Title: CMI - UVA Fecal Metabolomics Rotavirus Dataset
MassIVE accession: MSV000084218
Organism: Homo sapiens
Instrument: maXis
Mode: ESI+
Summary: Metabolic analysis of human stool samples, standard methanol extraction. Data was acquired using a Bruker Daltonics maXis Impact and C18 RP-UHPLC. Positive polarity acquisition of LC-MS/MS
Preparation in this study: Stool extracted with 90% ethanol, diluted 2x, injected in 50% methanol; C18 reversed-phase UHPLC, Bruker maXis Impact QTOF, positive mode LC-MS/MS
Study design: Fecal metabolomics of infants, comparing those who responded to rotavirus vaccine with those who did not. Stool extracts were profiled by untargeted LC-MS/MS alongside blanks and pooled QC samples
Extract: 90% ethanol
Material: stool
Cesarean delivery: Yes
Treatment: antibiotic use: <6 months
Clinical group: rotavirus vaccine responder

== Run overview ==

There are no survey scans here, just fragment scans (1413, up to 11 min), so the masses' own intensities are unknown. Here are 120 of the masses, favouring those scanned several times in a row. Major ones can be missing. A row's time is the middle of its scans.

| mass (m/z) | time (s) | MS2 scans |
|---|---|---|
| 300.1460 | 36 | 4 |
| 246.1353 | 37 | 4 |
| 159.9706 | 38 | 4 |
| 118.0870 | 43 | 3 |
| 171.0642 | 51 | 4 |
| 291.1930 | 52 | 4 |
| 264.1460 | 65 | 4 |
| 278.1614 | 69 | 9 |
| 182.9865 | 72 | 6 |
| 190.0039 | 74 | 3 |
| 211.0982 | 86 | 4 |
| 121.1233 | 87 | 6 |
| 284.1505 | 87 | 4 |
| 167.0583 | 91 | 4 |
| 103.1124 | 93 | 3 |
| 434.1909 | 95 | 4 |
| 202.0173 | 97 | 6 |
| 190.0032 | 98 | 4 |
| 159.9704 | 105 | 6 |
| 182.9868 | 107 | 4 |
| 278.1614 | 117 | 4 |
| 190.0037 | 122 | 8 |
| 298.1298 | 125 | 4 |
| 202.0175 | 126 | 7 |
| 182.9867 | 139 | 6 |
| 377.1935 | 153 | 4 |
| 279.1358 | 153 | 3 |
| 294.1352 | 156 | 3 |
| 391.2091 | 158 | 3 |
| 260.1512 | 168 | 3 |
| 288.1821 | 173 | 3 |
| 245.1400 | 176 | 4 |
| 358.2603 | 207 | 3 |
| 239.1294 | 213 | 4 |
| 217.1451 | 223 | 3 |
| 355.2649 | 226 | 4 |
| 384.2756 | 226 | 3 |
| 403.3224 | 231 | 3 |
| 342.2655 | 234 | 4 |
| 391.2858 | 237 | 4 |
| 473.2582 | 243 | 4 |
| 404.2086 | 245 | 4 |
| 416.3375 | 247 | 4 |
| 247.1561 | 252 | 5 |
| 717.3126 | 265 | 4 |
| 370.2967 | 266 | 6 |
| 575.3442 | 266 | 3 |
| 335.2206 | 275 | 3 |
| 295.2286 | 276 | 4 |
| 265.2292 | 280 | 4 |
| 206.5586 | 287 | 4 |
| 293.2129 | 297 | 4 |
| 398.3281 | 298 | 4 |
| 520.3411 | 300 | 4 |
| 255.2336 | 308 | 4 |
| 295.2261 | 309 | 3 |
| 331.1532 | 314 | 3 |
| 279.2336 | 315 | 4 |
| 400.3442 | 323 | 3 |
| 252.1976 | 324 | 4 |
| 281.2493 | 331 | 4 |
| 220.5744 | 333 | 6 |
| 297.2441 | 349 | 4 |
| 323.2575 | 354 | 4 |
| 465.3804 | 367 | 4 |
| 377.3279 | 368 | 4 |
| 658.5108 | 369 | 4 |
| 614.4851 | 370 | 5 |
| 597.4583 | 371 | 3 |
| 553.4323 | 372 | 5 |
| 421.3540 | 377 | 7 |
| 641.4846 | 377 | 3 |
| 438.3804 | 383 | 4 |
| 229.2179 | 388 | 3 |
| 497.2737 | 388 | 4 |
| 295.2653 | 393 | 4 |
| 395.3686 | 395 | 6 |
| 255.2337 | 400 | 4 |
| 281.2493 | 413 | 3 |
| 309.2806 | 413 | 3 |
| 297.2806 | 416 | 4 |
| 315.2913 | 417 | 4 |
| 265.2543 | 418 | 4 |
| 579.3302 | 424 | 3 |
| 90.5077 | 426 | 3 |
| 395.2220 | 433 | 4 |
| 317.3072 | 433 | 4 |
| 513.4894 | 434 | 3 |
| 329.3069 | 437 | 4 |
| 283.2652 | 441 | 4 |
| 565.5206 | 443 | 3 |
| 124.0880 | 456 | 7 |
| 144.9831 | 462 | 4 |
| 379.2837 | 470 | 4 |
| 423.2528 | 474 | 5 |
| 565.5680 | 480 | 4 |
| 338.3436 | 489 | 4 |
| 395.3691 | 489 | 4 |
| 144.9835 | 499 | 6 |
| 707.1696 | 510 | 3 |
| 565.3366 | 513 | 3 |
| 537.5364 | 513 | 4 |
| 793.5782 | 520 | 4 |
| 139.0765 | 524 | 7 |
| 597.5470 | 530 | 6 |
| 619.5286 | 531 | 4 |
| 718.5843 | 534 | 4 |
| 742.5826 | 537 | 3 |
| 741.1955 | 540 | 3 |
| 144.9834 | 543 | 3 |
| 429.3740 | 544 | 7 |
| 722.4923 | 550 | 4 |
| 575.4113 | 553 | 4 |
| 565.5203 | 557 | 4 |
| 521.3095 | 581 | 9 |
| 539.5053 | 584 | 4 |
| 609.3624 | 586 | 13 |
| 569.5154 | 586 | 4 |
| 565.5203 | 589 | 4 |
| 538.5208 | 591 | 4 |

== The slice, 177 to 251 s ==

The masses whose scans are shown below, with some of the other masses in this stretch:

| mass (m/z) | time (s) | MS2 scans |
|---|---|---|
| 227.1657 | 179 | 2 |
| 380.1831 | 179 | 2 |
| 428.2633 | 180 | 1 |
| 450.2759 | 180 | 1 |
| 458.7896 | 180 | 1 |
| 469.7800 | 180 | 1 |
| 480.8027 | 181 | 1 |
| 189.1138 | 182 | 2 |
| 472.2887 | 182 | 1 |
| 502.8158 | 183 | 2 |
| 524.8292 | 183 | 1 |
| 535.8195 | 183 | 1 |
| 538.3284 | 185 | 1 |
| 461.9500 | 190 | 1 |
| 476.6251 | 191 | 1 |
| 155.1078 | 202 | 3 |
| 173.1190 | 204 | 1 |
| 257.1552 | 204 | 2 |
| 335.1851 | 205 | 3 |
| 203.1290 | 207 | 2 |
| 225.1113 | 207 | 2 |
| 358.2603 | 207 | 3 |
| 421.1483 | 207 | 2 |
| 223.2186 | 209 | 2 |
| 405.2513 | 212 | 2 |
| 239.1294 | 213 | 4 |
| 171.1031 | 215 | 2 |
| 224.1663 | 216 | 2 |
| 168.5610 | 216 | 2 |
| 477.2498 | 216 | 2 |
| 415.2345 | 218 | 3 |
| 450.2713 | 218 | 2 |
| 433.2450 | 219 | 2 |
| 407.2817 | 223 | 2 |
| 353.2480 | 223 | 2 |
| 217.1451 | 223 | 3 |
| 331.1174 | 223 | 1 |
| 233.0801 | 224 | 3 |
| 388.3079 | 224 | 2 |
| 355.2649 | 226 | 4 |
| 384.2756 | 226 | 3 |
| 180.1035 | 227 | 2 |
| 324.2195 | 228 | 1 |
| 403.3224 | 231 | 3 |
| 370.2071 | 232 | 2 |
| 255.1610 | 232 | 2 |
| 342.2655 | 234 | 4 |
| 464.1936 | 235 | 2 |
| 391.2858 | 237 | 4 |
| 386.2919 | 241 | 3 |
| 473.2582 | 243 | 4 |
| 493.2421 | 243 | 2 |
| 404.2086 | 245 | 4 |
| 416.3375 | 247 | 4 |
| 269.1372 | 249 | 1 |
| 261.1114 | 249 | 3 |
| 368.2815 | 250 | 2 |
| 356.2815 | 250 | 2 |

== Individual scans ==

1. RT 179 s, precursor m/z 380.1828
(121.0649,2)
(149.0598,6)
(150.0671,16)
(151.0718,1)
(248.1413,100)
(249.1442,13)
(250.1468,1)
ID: [M+H]+ of C18H25N3O6, probably CCCCCC(=O)Cc1cnc2ccn(C3OC(CO)C(O)C3O)c(=O)n12. Confidence 0.76.
Peak assignments: 149.0598 = C9H9O2+; 150.0671 = C7H8N3O+; 248.1413 = C13H18N3O2+ from *n1ccc2ncc(CC(=O)CCCCC)n2c1=O
Chance of each structure for C18H25N3O6 [M+H]+: 0.76 CCCCCC(=O)Cc1cnc2ccn(C3OC(CO)C(O)C3O)c(=O)n12; 0.24 other

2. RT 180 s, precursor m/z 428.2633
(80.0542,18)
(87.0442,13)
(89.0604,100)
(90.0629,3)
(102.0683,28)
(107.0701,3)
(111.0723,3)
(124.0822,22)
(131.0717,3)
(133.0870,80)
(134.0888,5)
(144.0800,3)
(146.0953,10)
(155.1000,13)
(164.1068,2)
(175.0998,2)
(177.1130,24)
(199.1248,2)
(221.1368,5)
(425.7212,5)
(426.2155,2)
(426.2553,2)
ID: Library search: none. No formula scored well. Fragments with one fitting formula: 89.0604 C4H9O2+, 87.0442 C4H7O2+.

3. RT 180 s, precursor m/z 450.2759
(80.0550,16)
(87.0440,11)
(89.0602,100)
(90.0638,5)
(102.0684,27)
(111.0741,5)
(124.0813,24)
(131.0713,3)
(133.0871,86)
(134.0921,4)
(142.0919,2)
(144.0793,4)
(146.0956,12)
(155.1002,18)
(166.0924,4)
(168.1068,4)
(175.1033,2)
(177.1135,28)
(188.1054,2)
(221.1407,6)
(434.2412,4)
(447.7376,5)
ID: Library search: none. No formula scored well. Fragments with one fitting formula: 89.0602 C4H9O2+, 87.0440 C4H7O2+.

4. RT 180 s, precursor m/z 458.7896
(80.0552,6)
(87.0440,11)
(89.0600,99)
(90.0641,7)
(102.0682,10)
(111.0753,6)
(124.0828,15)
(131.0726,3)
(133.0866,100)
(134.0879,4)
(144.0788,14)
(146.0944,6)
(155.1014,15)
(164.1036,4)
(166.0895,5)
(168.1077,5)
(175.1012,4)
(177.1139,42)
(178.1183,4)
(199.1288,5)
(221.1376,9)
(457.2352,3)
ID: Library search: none. No formula scored well. Fragments with one fitting formula: 89.0600 C4H9O2+, 87.0440 C4H7O2+.

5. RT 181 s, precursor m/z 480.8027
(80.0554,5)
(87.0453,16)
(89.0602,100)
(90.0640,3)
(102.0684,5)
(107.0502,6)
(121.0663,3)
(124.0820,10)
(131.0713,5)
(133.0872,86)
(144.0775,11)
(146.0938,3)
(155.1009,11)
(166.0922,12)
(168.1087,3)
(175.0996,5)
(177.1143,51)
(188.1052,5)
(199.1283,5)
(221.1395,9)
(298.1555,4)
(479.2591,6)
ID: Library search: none. No formula scored well. Fragments with one fitting formula: 89.0602 C4H9O2+, 87.0453 C4H7O2+.

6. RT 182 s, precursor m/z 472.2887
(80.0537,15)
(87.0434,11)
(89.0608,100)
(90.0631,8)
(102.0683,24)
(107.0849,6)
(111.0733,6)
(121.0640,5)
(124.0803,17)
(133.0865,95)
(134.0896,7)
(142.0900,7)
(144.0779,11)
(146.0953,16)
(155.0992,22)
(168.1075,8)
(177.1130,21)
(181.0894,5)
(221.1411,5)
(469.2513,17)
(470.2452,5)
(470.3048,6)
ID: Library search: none. No formula scored well. Fragments with one fitting formula: 89.0608 C4H9O2+, 87.0434 C4H7O2+.

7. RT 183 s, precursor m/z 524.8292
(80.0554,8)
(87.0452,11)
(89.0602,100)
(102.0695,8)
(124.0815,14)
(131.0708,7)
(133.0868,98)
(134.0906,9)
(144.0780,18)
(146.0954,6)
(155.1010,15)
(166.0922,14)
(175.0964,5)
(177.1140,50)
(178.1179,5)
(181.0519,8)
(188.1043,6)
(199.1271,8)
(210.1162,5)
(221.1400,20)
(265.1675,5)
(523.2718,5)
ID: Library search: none. No formula scored well. Fragments with one fitting formula: 89.0602 C4H9O2+, 87.0452 C4H7O2+.

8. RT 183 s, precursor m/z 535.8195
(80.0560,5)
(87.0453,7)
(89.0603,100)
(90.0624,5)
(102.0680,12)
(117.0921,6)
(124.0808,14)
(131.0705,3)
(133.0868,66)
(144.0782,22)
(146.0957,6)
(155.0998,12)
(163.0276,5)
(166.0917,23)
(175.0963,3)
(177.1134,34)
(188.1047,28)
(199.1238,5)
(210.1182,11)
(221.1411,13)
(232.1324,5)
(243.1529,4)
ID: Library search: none. No formula scored well. Fragments with one fitting formula: 89.0603 C4H9O2+, 87.0453 C4H7O2+.

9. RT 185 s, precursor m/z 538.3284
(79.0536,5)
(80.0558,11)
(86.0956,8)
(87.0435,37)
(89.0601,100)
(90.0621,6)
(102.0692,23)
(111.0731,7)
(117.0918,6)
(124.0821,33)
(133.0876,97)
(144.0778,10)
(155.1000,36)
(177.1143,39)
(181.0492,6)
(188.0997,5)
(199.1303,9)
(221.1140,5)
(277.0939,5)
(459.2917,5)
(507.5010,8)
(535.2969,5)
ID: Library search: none. No formula scored well. Fragments with one fitting formula: 133.0876 C6H13O3+, 89.0601 C4H9O2+, 87.0435 C4H7O2+.

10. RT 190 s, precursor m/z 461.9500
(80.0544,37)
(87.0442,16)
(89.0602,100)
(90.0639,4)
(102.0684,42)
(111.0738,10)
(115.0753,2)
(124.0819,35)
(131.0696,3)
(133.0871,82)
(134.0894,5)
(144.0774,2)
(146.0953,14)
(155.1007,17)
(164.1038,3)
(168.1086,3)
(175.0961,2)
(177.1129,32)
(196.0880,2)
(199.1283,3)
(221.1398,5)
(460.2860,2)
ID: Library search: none. No formula scored well. Fragments with one fitting formula: 89.0602 C4H9O2+, 87.0442 C4H7O2+.

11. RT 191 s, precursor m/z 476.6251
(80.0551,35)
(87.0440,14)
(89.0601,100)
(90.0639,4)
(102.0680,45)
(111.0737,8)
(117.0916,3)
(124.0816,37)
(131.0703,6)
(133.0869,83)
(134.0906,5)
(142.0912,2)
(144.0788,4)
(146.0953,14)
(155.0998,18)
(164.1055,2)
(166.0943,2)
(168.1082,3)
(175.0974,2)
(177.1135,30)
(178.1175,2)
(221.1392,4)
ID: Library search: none. No formula scored well. Fragments with one fitting formula: 89.0601 C4H9O2+, 87.0440 C4H7O2+.

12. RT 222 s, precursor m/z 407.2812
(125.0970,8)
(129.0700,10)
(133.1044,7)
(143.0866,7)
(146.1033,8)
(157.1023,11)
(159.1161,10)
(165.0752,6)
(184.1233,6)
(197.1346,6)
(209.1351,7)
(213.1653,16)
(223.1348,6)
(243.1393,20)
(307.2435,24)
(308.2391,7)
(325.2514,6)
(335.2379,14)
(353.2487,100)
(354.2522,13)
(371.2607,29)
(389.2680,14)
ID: Tentative: 3-alpha-7-beta-12-keto (C24H38O5, [M+H]+), CC(CCC(=O)O)C1CCC2C3C(O)CC4CC(O)CCC4(C)C3CC(=O)C12C, or a close isomer.
Peak assignments: 143.0866 = C11H11+; 157.1023 = C12H13+; 197.1346 = C15H17+; 213.1653 = C16H21+ (C8H18O5 lost); 307.2435 = C23H31+; 335.2379 = C24H31O+; 353.2487 = C24H33O2+ (3 H2O lost); 371.2607 = C24H35O3+ (2 H2O lost)

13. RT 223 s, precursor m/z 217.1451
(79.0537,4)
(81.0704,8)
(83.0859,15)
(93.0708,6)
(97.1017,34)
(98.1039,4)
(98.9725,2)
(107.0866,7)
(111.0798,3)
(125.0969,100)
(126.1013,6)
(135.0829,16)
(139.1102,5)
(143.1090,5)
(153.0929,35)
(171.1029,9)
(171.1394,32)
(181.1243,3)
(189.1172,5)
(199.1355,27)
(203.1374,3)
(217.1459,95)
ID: Ion formula C11H21O4+; adduct and structure open. Confidence 1.00.
Peak assignments: 79.0537 = C6H7+; 81.0704 = C6H9+ (C5H12O4 lost); 83.0859 = C6H11+ (C5H10O4 lost); 93.0708 = C7H9+; 97.1017 = C7H13+ (C4H8O4 lost); 107.0866 = C8H11+; 125.0969 = C8H13O+ (C3H8O3 lost); 143.1090 = C8H15O2+ (C3H6O2 lost); 153.0929 = C9H13O2+; 171.1029 = C9H15O3+ (C2H6O lost); 171.1394 = C10H19O2+ (CH2O2 lost); 199.1355 = C11H19O3+ (H2O lost); 217.1459 = C11H21O4+ precursor

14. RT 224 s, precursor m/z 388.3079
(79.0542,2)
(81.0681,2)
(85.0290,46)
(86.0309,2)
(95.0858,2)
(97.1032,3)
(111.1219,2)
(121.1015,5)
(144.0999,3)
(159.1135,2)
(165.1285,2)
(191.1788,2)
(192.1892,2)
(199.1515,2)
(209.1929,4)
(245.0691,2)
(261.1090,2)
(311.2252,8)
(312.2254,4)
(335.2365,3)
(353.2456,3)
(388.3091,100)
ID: Ion formula C21H42NO5+; adduct and structure open. Confidence 1.00.
Peak assignments: 79.0542 = C6H7+; 85.0290 = C4H5O2+; 95.0858 = C7H11+; 97.1032 = C7H13+; 121.1015 = C9H13+; 165.1285 = C11H17O+; 209.1929 = C14H25O+ (C7H17NO4 lost); 311.2252 = C18H31O4+; 388.3091 = C21H42NO5+ precursor

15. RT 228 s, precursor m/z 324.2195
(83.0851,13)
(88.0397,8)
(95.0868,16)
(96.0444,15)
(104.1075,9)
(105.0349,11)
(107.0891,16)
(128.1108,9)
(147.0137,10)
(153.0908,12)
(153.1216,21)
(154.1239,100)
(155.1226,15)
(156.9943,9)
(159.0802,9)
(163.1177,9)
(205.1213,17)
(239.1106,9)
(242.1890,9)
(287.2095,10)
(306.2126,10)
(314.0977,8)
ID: Ion formula C18H30NO4+; adduct and structure open. Confidence 0.92.
Peak assignments: 83.0851 = C6H11+; 88.0397 = C3H6NO2+; 95.0868 = C7H11+; 96.0444 = C5H6NO+; 104.1075 = C5H14NO+; 105.0349 = C7H5O+; 153.0908 = C9H13O2+ (C9H17NO2 lost); 154.1239 = C9H16NO+ (C9H14O3 lost)

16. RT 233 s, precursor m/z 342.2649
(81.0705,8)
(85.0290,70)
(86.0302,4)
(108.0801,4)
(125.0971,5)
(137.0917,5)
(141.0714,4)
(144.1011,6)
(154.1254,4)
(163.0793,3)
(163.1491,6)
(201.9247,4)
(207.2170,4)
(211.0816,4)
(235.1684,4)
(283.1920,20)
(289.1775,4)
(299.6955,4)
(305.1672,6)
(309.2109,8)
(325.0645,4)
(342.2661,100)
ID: Ion formula C19H36NO4+; adduct and structure open. Confidence 0.94.
Peak assignments: 81.0705 = C6H9+; 85.0290 = C4H5O2+; 125.0971 = C8H13O+; 141.0714 = C11H9+; 163.1491 = C12H19+ (C7H17NO4 lost); 283.1920 = C16H27O4+ (C3H9N lost); 342.2661 = C19H36NO4+ precursor

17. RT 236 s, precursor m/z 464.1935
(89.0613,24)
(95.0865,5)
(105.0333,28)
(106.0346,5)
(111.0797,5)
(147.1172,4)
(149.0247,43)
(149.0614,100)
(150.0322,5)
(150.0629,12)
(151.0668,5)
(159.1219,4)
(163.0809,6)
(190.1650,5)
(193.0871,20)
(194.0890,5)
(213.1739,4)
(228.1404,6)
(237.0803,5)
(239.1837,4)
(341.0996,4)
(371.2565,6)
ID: Ion C23H30NO9+, likely [M+NH4]+ of C23H26O9; structure open. Confidence 0.95.
Peak assignments: 89.0613 = C4H9O2+; 95.0865 = C7H11+; 105.0333 = C7H5O+; 149.0247 = C8H5O3+; 149.0614 = C9H9O2+; 193.0871 = C11H13O3+; 228.1404 = C15H18NO+
Chance of each structure for C23H26O9 [M+NH4]+: 0.23 O=C(OCCOCCOC(=O)c1ccccc1C(=O)OCCOCCO)c1ccccc1 (in silico); 0.77 other

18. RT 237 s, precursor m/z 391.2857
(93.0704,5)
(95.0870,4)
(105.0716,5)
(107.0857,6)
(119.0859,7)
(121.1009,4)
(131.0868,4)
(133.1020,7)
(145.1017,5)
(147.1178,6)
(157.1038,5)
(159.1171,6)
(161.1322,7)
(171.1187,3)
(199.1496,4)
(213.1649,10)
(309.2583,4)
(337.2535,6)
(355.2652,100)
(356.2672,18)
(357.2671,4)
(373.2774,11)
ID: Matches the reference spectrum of cholic acid. Formula C24H40O5, ion [M+H-H2O]+, structure CC(CCC(=O)O)C1CCC2C3C(O)CC4CC(O)CCC4(C)C3CC(O)C12C. Alternative with the same formula: CC(CCC(=O)O)C1CCC2(O)C3C(O)CC4CC(O)CCC4(C)C3CCC12C.
Peak assignments: 93.0704 = C7H9+; 95.0870 = C7H11+; 105.0716 = C8H9+; 107.0857 = C8H11+; 119.0859 = C9H11+; 121.1009 = C9H13+; 131.0868 = C10H11+; 133.1020 = C10H13+; 145.1017 = C11H13+; 147.1178 = C11H15+; 159.1171 = C12H15+; 171.1187 = C13H15+; 199.1496 = C15H19+ (C9H20O4 lost); 213.1649 = C16H21+ (C8H18O4 lost); 309.2583 = C23H33+; 337.2535 = C24H33O+ (3 H2O lost); 355.2652 = C24H35O2+ (2 H2O lost); 373.2774 = C24H37O3+ (H2O lost)

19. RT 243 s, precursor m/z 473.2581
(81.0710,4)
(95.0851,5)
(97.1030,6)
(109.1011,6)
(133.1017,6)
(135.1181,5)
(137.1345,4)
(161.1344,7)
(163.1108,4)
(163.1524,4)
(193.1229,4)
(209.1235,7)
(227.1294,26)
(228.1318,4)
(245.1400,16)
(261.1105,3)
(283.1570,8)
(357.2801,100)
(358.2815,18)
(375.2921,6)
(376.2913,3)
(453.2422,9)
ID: Ion C24H41O7S+, likely [M+H]+ of C24H40O7S; structure open.

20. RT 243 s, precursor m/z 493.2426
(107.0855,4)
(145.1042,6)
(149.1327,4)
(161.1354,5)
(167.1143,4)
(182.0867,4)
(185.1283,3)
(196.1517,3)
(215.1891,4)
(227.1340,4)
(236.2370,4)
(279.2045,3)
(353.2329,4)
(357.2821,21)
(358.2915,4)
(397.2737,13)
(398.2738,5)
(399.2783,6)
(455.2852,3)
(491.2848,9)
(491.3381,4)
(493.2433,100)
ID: Ion formula probably C24H38NaO9+. This ion alone may not settle the call.

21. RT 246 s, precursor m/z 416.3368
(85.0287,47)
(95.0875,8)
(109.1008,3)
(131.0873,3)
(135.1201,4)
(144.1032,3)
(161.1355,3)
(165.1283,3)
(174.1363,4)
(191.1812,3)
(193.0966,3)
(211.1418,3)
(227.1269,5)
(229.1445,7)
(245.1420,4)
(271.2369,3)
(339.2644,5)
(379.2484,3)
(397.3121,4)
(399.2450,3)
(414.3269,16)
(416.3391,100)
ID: Lipid: CAR 16:0;O (C23H45NO5, [M+H]+).
Peak assignments: 85.0287 = C4H5O2+; 95.0875 = C7H11+; 109.1008 = C8H13+; 131.0873 = C10H11+; 144.1032 = C7H14NO2+; 165.1283 = C11H17O+; 191.1812 = C14H23+; 229.1445 = C12H21O4+ (C11H25NO lost); 245.1420 = C12H21O5+ (C11H25N lost); 416.3391 = C23H46NO5+ precursor

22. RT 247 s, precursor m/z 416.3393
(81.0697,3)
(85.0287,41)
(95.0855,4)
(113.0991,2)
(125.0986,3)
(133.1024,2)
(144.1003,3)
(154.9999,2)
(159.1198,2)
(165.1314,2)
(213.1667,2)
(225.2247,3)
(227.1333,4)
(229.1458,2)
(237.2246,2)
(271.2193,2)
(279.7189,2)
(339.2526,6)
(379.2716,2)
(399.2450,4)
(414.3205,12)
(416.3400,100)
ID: Ion formula probably C23H46NO5+. Confidence 0.80.
Peak assignments: 81.0697 = C6H9+; 85.0287 = C4H5O2+; 95.0855 = C7H11+; 133.1024 = C10H13+; 213.1667 = C16H21+; 225.2247 = C15H29O+ (C8H17NO4 lost); 229.1458 = C12H21O4+ (C11H25NO lost); 237.2246 = C16H29O+ (C7H17NO4 lost); 416.3400 = C23H46NO5+ precursor

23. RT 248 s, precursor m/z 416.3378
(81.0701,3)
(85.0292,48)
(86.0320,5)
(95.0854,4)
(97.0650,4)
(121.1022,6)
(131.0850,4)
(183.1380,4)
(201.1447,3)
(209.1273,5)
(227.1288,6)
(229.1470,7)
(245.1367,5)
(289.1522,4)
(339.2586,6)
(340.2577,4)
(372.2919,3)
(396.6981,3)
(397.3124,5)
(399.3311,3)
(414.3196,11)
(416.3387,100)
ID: A weak lead: CAR 16:0;O, C23H45NO5, [M+H]+. This scan alone may not settle the call. Confidence 0.54.
Peak assignments: 81.0701 = C6H9+; 85.0292 = C4H5O2+; 95.0854 = C7H11+; 97.0650 = C6H9O+; 121.1022 = C9H13+; 183.1380 = C11H19O2+; 227.1288 = C12H19O4+; 229.1470 = C12H21O4+ (C11H25NO lost); 416.3387 = C23H46NO5+ precursor

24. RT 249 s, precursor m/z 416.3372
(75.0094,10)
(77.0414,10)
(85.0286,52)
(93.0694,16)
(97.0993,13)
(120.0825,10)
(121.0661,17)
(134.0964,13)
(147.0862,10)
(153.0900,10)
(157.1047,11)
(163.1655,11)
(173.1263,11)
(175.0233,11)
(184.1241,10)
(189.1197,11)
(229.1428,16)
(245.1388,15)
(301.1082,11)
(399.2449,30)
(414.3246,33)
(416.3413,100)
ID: Ion formula probably C23H46NO5+. This scan alone may not settle the call.

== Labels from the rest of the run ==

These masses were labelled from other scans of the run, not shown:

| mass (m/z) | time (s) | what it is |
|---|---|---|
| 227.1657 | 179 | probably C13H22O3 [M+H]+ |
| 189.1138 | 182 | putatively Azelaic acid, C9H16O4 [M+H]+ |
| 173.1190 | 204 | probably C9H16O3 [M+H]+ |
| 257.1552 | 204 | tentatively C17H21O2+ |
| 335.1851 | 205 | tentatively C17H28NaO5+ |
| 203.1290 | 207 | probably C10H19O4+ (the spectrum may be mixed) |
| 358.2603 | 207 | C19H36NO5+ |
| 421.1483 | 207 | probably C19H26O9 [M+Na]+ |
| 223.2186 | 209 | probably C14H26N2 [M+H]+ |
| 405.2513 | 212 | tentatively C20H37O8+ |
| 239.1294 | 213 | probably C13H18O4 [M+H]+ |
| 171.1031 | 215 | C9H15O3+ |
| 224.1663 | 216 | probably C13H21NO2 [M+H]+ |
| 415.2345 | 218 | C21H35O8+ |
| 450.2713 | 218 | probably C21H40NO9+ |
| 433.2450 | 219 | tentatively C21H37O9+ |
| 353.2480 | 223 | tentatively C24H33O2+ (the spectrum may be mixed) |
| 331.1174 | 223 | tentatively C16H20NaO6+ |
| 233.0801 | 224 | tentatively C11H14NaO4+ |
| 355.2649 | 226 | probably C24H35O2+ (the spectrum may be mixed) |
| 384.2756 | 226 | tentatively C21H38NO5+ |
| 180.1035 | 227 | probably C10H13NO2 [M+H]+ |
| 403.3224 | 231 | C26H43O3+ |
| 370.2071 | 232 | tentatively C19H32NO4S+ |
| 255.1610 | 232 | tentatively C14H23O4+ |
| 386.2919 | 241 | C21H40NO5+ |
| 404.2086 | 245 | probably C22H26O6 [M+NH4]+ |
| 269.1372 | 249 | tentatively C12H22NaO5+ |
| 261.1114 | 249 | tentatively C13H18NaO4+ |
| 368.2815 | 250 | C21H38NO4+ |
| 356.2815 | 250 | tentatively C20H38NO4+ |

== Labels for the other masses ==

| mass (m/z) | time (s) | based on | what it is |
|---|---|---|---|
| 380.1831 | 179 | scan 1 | likely CCCCCC(=O)Cc1cnc2ccn(C3OC(CO)C(O)C3O)c(=O)n12, C18H25N3O6 [M+H]+ |
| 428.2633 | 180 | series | likely a PEG-type polymer or detergent, one of a series 44.026 Da apart in neutral mass |
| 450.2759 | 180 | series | likely a PEG-type polymer or detergent, one of a series 44.026 Da apart in neutral mass |
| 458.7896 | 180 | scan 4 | unknown |
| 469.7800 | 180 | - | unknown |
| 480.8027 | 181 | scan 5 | unknown |
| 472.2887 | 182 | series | likely a PEG-type polymer or detergent, one of a series 44.026 Da apart in neutral mass |
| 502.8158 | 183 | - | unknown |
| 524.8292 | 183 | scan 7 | unknown |
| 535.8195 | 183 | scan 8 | unknown |
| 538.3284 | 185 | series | likely a PEG-type polymer or detergent, one of a series 44.026 Da apart in neutral mass |
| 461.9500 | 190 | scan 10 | unknown |
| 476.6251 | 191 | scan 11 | unknown |
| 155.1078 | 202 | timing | probably [M+H-H2O]+ of the molecule that gives 173.1190 (C9H16O3) |
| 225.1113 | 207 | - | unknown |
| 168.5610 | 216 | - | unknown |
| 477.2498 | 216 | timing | probably [2M+H]+ of the molecule that gives 239.1294 (C13H18O4) |
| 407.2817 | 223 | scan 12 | tentatively 3-alpha-7-beta-12-keto or an isomer, C24H38O5 [M+H]+ |
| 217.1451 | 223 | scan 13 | C11H21O4+ |
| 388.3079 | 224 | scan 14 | C21H42NO5+ |
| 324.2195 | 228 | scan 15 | C18H30NO4+ |
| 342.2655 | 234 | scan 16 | C19H36NO4+ |
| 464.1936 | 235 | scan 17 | probably C23H26O9 [M+NH4]+ |
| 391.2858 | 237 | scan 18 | putatively cholic acid or an isomer, C24H40O5 [M+H-H2O]+ |
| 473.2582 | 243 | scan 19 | probably C24H40O7S [M+H]+ |
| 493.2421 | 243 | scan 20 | tentatively C24H38NaO9+ |
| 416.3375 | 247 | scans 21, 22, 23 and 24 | CAR 16:0;O, C23H45NO5 [M+H]+ |

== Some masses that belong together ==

- At 204 s, 2 masses probably come from one molecule, C9H16O3: 173.1190 [M+H]+ and 155.1078 [M+H-H2O]+.
- At 213 s, 2 masses probably come from one molecule, C13H18O4: 239.1294 [M+H]+ and 477.2498 [2M+H]+.